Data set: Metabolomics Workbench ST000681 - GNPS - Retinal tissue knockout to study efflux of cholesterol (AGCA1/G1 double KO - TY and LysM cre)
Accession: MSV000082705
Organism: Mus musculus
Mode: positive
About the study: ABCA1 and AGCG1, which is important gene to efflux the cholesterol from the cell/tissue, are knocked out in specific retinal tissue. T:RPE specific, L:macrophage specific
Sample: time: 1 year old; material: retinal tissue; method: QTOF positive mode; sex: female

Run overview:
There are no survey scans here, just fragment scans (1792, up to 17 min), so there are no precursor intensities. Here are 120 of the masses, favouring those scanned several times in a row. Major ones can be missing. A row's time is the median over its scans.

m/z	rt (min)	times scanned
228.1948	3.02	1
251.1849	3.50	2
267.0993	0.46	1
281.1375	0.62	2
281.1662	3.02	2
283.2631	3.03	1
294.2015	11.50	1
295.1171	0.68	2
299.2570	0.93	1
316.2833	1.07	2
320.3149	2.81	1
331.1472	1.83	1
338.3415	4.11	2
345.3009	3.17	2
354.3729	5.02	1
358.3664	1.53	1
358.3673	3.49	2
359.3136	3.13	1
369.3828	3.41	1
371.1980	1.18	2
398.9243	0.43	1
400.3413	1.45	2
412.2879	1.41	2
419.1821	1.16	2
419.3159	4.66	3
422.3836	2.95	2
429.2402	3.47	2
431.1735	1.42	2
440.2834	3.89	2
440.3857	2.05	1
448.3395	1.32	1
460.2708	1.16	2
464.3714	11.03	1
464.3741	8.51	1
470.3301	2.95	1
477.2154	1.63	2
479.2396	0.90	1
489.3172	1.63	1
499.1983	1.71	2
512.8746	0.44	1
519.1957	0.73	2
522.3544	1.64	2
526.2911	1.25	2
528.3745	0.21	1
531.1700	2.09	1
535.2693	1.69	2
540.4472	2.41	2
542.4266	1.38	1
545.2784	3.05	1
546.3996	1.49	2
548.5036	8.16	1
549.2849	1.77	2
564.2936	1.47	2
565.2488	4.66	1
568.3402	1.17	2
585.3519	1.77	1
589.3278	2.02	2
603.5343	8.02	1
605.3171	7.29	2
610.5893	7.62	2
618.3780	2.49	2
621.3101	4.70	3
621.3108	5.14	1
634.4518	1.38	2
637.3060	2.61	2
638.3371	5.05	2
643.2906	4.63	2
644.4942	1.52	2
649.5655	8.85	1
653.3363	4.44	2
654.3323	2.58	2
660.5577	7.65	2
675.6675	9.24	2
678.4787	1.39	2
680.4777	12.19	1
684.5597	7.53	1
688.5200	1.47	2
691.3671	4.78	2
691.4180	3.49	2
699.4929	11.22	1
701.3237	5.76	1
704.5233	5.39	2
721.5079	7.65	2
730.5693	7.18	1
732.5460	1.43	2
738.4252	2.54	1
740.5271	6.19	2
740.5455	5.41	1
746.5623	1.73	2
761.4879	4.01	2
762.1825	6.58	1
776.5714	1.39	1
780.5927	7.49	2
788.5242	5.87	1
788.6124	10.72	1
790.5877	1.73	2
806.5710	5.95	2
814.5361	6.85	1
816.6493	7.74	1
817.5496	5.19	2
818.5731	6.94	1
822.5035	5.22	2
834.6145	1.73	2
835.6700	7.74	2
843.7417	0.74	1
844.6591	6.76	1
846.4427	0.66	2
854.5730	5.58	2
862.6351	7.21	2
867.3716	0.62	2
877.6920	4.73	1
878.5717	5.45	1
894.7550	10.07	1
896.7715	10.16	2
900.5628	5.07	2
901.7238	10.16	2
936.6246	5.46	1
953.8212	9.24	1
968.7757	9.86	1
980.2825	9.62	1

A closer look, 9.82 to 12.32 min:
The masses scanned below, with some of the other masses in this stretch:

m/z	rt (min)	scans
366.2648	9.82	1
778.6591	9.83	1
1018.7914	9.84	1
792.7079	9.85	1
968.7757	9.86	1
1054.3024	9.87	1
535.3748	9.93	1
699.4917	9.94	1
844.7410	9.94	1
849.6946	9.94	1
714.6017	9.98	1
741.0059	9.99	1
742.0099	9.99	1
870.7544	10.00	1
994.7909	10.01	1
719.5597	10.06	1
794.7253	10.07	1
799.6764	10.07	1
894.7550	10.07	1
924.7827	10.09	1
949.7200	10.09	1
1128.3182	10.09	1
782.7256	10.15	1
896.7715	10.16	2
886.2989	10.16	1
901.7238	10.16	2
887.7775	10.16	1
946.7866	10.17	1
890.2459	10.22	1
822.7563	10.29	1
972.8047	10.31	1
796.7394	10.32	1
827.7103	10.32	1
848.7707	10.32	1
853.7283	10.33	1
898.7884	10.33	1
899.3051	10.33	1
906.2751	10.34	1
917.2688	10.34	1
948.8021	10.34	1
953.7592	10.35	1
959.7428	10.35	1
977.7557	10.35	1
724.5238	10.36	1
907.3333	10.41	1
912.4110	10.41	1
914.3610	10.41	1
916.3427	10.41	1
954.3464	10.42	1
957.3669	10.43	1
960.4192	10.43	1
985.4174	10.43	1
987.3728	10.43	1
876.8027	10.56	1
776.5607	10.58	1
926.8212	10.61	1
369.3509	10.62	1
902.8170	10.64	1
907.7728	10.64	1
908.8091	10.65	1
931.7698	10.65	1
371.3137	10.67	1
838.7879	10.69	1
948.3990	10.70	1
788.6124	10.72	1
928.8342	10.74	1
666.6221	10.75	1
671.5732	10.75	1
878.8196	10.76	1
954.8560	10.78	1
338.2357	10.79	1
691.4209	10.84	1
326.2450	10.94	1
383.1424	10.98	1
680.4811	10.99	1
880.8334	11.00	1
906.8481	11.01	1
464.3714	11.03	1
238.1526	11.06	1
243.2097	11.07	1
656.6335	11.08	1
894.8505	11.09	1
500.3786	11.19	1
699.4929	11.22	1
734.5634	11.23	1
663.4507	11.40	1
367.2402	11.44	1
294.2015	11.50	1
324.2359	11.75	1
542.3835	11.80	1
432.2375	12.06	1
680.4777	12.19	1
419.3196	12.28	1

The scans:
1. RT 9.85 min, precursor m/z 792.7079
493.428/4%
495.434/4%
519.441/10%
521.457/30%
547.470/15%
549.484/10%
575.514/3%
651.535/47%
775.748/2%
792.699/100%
[M+NH4]+ of TG 46:2, C49H90O6 (rule-based lipid annotation). Only the total of carbons and double bonds is known.
Annotated peaks: 493.428: C31H57O4+; 519.441: C33H59O4+; 521.457: C33H61O4+; 547.470: C35H63O4+; 792.699: C49H94NO6+ (precursor)

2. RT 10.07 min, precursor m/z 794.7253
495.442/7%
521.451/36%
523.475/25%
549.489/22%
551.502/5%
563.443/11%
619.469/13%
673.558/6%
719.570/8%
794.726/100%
Level 3: TG 46:1 | C49H92O6 | [M+NH4]+. Only the total of carbons and double bonds is known.
Annotated peaks: 495.442: C31H59O4+; 523.475: C33H63O4+; 549.489: C35H65O4+; 551.502: C35H67O4+; 794.726: C49H96NO6+ (precursor)

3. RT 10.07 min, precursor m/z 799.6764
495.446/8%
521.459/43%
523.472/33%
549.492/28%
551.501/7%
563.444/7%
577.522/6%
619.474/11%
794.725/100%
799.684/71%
Elutes with scan 2, and the two masses fit one molecule, C49H92O6, as [M+NH4]+ there and [M+Na]+ here. So this ion is probably C49H92NaO6+.

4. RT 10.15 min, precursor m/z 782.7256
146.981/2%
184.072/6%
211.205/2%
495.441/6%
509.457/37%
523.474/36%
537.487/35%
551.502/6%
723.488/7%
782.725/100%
triacylglycerol; TG 45:0; C48H92O6; [M+NH4]+. Only the total of carbons and double bonds is known.
Annotated peaks: 211.205: C14H27O+; 495.441: C31H59O4+; 509.457: C32H61O4+; 523.474: C33H63O4+; 537.487: C34H65O4+; 551.502: C35H67O4+; 782.725: C48H96NO6+ (precursor)

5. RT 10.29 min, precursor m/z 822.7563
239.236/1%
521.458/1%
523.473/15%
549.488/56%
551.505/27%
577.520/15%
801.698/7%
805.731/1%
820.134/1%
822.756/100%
Level 3: TG 48:1 | C51H96O6 | [M+NH4]+.
Annotated peaks: 523.473: C33H63O4+; 549.488: C35H65O4+; 551.505: C35H67O4+; 577.520: C37H69O4+; 822.756: C51H100NO6+ (precursor)

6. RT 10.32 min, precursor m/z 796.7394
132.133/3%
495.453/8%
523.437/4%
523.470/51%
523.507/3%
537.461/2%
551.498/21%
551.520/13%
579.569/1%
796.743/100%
Lipid: TG 46:0 (C49H94O6, [M+NH4]+).
Annotated peaks: 523.470: C33H63O4+; 523.507: C34H67O3+; 796.743: C49H98NO6+ (precursor)

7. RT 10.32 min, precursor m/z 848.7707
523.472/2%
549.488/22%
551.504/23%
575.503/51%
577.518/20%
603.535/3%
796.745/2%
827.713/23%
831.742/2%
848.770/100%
Level 3: TG 50:2 | C53H98O6 | [M+NH4]+.
Annotated peaks: 549.488: C35H65O4+; 551.504: C35H67O4+; 575.503: C37H67O4+; 577.518: C37H69O4+; 603.535: C39H71O4+; 848.770: C53H102NO6+ (precursor)

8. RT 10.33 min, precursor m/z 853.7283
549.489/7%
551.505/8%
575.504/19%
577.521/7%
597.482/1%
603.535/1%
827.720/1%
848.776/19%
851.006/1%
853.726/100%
Comes out with scan 7, and together they fit one molecule, C53H98O6, as [M+NH4]+ there and [M+Na]+ here. That would make the ion C53H98NaO6+.
Annotated peaks: 551.505: C35H67O4+; 577.521: C37H69O4+; 597.482: C37H66NaO4+; 853.726: C53H98NaO6+ (precursor)

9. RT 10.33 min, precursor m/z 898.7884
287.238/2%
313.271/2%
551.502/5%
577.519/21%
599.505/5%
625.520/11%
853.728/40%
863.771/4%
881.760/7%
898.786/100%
Level 3: TG 54:5 | C57H100O6 | [M+NH4]+. Sum composition; the individual chains are not resolved.
Annotated peaks: 287.238: C20H31O+; 551.502: C35H67O4+; 577.519: C37H69O4+; 599.505: C39H67O4+; 625.520: C41H69O4+; 853.728: C55H97O6+; 881.760: C57H101O6+; 898.786: C57H104NO6+ (precursor)

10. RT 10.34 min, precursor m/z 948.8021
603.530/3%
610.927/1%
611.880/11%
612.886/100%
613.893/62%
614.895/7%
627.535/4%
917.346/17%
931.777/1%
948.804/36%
Best ion formula, uncertain: C61H106NO6+. A better scan would help confirm this. Much of the strong signal is not assigned to this ion.

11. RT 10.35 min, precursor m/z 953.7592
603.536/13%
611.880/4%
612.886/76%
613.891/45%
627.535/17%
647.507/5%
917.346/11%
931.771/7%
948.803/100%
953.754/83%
Ion formula C61H102NaO6+; adduct and structure open. This ion alone may not settle the call. Much of the strong signal is not assigned to this ion.

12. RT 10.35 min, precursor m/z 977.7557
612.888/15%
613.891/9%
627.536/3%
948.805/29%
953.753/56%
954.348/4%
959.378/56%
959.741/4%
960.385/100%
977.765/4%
Ion formula C63H102NaO6+; adduct and structure open. This ion alone may not settle the call. Much of the strong signal is not assigned to this ion.

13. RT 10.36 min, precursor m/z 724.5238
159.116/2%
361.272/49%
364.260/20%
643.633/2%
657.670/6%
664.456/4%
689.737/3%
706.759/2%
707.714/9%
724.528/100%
A weak lead: PE O-34:2, C39H76NO7P, [M+Na]+. (p = 0.58).
Annotated peaks: 159.116: C12H15+; 724.528: C39H76NNaO7P+ (precursor)

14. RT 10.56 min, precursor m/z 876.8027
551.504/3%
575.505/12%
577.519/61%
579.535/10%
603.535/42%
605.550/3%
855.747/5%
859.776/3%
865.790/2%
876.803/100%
triacylglycerol; TG 52:2; C55H102O6; [M+NH4]+. Sum composition; the individual chains are not resolved.
Annotated peaks: 551.504: C35H67O4+; 575.505: C37H67O4+; 577.519: C37H69O4+; 579.535: C37H71O4+; 603.535: C39H71O4+; 605.550: C39H73O4+; 859.776: C55H103O6+; 876.803: C55H106NO6+ (precursor)

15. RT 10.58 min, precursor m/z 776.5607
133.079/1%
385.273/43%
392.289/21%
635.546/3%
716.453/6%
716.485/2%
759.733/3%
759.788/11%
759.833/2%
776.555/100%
Ion formula C45H79NO7P+; adduct and structure open. (p = 1.00) Likely class: Glycerophospholipids.

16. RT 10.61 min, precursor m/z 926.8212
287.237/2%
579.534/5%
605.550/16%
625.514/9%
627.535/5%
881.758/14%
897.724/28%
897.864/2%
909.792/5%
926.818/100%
[M+NH4]+ of TG 56:5, C59H104O6 (rule-based lipid annotation). Only the total of carbons and double bonds is known.
Annotated peaks: 287.237: C20H31O+; 579.534: C37H71O4+; 605.550: C39H73O4+; 627.535: C41H71O4+; 881.758: C57H101O6+; 909.792: C59H105O6+; 926.818: C59H108NO6+ (precursor)

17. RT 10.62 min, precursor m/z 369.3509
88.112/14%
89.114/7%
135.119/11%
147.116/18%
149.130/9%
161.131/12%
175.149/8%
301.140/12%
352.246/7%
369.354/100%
Fragments with one fitting formula: 88.112 C5H14N+. No confident formula. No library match.

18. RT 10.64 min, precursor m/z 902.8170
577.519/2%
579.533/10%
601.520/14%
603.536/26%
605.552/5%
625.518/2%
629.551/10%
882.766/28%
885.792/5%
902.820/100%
Level 3: TG 54:3 | C57H104O6 | [M+NH4]+.
Annotated peaks: 577.519: C37H69O4+; 579.533: C37H71O4+; 601.520: C39H69O4+; 603.536: C39H71O4+; 605.552: C39H73O4+; 629.551: C41H73O4+; 885.792: C57H105O6+; 902.820: C57H108NO6+ (precursor)

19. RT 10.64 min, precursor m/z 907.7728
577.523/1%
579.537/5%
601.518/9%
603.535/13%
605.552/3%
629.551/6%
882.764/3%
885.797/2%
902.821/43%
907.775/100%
Comes out with scan 18, and together they fit one molecule, C57H104O6, as [M+NH4]+ there and [M+Na]+ here. So this ion is probably C57H104NaO6+.

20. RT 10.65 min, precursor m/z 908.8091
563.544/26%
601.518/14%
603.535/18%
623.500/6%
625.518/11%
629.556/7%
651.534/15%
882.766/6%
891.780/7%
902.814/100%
Ion formula C59H106NO5+; adduct and structure open. This ion alone may not settle the call.

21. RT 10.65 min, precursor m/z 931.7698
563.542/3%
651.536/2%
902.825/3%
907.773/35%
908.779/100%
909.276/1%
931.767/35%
Comes out with scan 16, and together they fit one molecule, C59H104O6, as [M+NH4]+ there and [M+Na]+ here. So this ion is probably C59H104NaO6+.
Annotated peaks: 908.779: C59H104O6+•; 931.767: C59H104NaO6+ (precursor)

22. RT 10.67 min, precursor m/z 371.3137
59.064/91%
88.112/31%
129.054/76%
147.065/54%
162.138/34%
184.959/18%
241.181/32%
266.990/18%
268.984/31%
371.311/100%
Fragments with one fitting formula: 88.112 C5H14N+. No confident formula. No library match.

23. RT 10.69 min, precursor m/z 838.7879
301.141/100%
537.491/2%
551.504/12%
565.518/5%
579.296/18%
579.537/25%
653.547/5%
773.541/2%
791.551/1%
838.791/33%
triacylglycerol; TG 49:0; C52H100O6; [M+NH4]+.
Annotated peaks: 551.504: C35H67O4+; 565.518: C36H69O4+; 579.537: C37H71O4+; 838.791: C52H104NO6+ (precursor)

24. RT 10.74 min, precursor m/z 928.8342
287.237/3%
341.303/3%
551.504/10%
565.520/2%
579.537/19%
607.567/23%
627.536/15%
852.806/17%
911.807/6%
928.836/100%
Ion formula C59H110NO6+; adduct and structure open. (p = 0.99).
Annotated peaks: 287.237: C20H31O+; 341.303: C21H41O3+; 551.504: C35H67O4+; 565.520: C36H69O4+; 607.567: C39H75O4+; 627.536: C41H71O4+; 852.806: C53H106NO6+; 911.807: C59H107O6+; 928.836: C59H110NO6+ (precursor)

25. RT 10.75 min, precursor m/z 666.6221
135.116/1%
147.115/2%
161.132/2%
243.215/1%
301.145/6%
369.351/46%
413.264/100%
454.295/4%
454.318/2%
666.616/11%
Best ion formula, uncertain: C45H80NO2+. A better scan would help confirm this. Much of the strong signal is not assigned to this ion.

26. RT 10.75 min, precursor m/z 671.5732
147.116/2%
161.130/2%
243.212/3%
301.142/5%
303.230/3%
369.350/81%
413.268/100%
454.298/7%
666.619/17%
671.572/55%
Best ion formula, uncertain: C45H76NaO2+. This ion alone may not settle the call.

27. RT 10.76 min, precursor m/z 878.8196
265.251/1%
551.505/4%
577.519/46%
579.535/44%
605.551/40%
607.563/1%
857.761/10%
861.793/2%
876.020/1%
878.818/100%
Lipid: TG 52:1 (C55H104O6, [M+NH4]+). Only the total of carbons and double bonds is known.
Annotated peaks: 551.505: C35H67O4+; 577.519: C37H69O4+; 579.535: C37H71O4+; 605.551: C39H73O4+; 878.818: C55H108NO6+ (precursor)

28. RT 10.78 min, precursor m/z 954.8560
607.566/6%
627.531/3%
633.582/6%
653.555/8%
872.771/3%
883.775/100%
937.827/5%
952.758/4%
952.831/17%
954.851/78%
Best ion formula, uncertain: C61H112NO6+.
Annotated peaks: 607.566: C39H75O4+; 633.582: C41H77O4+; 653.555: C43H73O4+; 883.775: C57H103O6+; 937.827: C61H109O6+; 954.851: C61H112NO6+ (precursor)

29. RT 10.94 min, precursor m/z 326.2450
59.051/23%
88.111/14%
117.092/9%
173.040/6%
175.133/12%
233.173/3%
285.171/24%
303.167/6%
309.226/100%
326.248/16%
Fragments with one fitting formula: 117.092 C6H13O2+, 88.111 C5H14N+. No confident formula. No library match.

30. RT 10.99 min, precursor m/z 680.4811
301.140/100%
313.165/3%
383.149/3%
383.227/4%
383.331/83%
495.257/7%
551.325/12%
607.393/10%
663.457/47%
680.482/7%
Best ion formula, uncertain: C42H67NO4P+. The call may need more than this one scan. (p = 0.62).
Possible structures for C42H63O4P [M+NH4]+ (probability): Tris(2,4-di-tert-butylphenyl)phosphate, CC(C)(C)c1ccc(OP(=O)(Oc2ccc(C(C)(C)C)cc2C(C)(C)C)Oc2ccc(C(C)(C)C)cc2C(C)(C)C)c(C(C)(C)C)c1 0.43; other 0.57
Annotated peaks: 383.331: C27H43O+; 551.325: C34H48O4P+; 607.393: C38H56O4P+; 663.457: C42H64O4P+; 680.482: C42H67NO4P+ (precursor)

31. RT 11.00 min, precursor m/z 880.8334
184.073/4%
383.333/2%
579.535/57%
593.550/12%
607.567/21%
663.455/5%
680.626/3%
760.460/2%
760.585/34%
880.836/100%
Lipid: TG 52:0 (C55H106O6, [M+NH4]+).
Annotated peaks: 579.535: C37H71O4+; 593.550: C38H73O4+; 607.567: C39H75O4+; 880.836: C55H110NO6+ (precursor)

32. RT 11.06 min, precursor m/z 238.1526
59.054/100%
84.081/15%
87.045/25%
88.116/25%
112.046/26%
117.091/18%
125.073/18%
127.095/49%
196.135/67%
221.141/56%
Fragments with one fitting formula: 84.081 C5H10N+. No confident formula. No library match.

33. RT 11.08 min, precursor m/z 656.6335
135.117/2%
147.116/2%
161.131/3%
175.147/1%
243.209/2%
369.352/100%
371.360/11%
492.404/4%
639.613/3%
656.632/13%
cholesteryl ester; CE 17:0; C44H78O2; [M+NH4]+. Branching and the place of the chain on the backbone are not determined.
Annotated peaks: 369.352: C27H45+; 656.632: C44H82NO2+ (precursor)

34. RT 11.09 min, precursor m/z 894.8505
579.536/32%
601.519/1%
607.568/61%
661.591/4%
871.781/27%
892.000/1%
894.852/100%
triacylglycerol; TG 53:0; C56H108O6; [M+NH4]+. Sum composition; the individual chains are not resolved.
Annotated peaks: 579.536: C37H71O4+; 607.568: C39H75O4+; 894.852: C56H112NO6+ (precursor)

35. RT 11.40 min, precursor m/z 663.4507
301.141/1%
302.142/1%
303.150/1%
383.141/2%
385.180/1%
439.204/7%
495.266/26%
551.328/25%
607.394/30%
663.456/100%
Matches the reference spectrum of Tris(2,4-di-tert-butylphenyl)phosphate. Formula C42H63O4P, ion [M+H]+, structure C(C)(C)(C)c1cc(C(C)(C)C)ccc1OP(=O)(Oc1ccc(C(C)(C)C)cc1C(C)(C)C)Oc1ccc(C(C)(C)C)cc1C(C)(C)C. Stereochemistry is not determined. Belongs to Organic phosphoric acids and derivatives.
Annotated peaks: 383.141: C22H24O4P+; 439.204: C26H32O4P+; 495.266: C30H40O4P+; 551.328: C34H48O4P+; 607.394: C38H56O4P+; 663.456: C42H64O4P+ (precursor)

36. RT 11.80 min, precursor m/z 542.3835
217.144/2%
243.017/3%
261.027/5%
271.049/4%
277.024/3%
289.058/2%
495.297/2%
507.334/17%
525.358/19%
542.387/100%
Precursor loses NH3 to 525.358. No confident formula. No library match.

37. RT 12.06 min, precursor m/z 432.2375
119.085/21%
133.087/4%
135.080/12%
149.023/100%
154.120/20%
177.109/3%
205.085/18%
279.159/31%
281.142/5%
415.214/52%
Best ion formula, uncertain: C24H34NO6+. (p = 0.52).
Annotated peaks: 119.085: C9H11+; 135.080: C9H11O+; 149.023: C8H5O3+; 205.085: C12H13O3+; 279.159: C16H23O4+; 415.214: C24H31O6+

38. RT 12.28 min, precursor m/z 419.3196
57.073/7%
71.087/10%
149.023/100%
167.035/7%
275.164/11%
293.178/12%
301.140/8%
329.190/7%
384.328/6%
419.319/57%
Tentative formulas, best first: C23H47O4S+ 0.09. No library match.

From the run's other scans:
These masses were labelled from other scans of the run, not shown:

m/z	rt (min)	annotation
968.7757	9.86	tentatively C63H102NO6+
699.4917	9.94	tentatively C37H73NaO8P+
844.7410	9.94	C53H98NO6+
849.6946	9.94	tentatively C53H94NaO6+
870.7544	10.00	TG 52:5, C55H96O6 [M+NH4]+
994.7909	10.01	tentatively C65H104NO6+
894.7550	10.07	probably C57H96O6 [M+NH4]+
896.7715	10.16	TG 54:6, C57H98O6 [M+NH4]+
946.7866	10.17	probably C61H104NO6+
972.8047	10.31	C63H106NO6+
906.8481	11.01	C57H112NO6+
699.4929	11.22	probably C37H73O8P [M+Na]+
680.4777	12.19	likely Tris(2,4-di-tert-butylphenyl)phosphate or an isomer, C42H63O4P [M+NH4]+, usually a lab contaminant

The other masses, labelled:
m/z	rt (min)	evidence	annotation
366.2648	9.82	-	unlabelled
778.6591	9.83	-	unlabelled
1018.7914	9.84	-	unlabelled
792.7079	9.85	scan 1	TG 46:2, C49H90O6 [M+NH4]+
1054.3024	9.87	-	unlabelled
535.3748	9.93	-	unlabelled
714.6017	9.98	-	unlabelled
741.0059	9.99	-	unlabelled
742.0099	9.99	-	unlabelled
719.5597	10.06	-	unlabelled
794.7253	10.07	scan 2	TG 46:1, C49H92O6 [M+NH4]+
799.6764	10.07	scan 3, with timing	probably [M+Na]+ of the molecule that gives 794.7253 (TG 46:1)
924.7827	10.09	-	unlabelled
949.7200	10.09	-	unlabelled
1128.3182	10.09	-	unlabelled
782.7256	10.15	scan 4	TG 45:0, C48H92O6 [M+NH4]+
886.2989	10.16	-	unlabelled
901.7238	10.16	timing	probably [M+Na]+ of the molecule that gives 896.7715 (TG 54:6)
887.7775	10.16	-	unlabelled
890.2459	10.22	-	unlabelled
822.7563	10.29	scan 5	TG 48:1, C51H96O6 [M+NH4]+
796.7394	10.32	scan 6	TG 46:0, C49H94O6 [M+NH4]+
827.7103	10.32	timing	probably [M+Na]+ of the molecule that gives 822.7563 (TG 48:1)
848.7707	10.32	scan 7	TG 50:2, C53H98O6 [M+NH4]+
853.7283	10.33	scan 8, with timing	probably [M+Na]+ of the molecule that gives 848.7707 (TG 50:2)
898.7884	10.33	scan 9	TG 54:5, C57H100O6 [M+NH4]+
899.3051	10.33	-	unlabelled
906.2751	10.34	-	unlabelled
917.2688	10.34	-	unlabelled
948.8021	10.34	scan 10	tentatively C61H106NO6+ (the spectrum may be mixed)
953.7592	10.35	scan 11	probably C61H102NaO6+ (the spectrum may be mixed)
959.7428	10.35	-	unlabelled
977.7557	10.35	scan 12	probably C63H102NaO6+ (the spectrum may be mixed)
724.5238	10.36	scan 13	tentatively PE O-34:2, C39H76NO7P [M+Na]+
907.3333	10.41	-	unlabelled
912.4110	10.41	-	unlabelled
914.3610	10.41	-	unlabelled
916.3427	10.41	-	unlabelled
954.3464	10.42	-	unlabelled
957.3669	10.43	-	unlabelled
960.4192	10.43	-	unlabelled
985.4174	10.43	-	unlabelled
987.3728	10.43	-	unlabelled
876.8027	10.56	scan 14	TG 52:2, C55H102O6 [M+NH4]+
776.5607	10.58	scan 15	C45H79NO7P+
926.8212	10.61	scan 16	TG 56:5, C59H104O6 [M+NH4]+
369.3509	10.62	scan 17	unlabelled
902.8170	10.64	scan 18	TG 54:3, C57H104O6 [M+NH4]+
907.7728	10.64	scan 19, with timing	probably [M+Na]+ of the molecule that gives 902.8170 (TG 54:3)
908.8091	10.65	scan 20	probably C59H106NO5+
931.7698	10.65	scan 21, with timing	probably [M+Na]+ of the molecule that gives 926.8212 (TG 56:5)
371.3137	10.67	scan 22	unlabelled
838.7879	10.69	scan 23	TG 49:0, C52H100O6 [M+NH4]+
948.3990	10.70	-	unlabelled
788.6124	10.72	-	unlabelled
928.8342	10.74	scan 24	C59H110NO6+
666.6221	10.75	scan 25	tentatively C45H80NO2+ (the spectrum may be mixed)
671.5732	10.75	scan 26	tentatively C45H76NaO2+
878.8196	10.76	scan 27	TG 52:1, C55H104O6 [M+NH4]+
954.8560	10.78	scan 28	tentatively C61H112NO6+
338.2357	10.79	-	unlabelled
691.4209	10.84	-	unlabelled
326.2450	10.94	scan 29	unlabelled
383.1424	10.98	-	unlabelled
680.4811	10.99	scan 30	tentatively C42H67NO4P+
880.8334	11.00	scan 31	TG 52:0, C55H106O6 [M+NH4]+
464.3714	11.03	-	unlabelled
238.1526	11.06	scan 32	unlabelled
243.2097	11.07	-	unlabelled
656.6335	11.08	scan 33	CE 17:0, C44H78O2 [M+NH4]+
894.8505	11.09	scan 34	TG 53:0, C56H108O6 [M+NH4]+
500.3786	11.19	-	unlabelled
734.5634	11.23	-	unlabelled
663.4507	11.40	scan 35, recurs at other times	putatively Tris(2,4-di-tert-butylphenyl)phosphate, C42H63O4P [M+H]+, usually a lab contaminant (perhaps background, or a peak's tail)
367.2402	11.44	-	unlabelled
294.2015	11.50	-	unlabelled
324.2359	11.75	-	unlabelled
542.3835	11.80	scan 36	unlabelled
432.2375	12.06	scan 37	tentatively C24H34NO6+
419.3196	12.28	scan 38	unlabelled

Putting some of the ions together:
- At 10.07 min, 2 masses probably come from one molecule, TG 46:1 (C49H92O6): 794.7253 [M+NH4]+ and 799.6764 [M+Na]+.
- At 10.16 min, 2 masses probably come from one molecule, TG 54:6 (C57H98O6): 896.7715 [M+NH4]+ and 901.7238 [M+Na]+.
- At 10.29 min, 2 masses probably come from one molecule, TG 48:1 (C51H96O6): 822.7563 [M+NH4]+ and 827.7103 [M+Na]+.
- At 10.32 min, 2 masses probably come from one molecule, TG 50:2 (C53H98O6): 848.7707 [M+NH4]+ and 853.7283 [M+Na]+.
- At 10.61 min, 2 masses probably come from one molecule, TG 56:5 (C59H104O6): 926.8212 [M+NH4]+ and 931.7698 [M+Na]+.
- At 10.64 min, 2 masses probably come from one molecule, TG 54:3 (C57H104O6): 902.8170 [M+NH4]+ and 907.7728 [M+Na]+.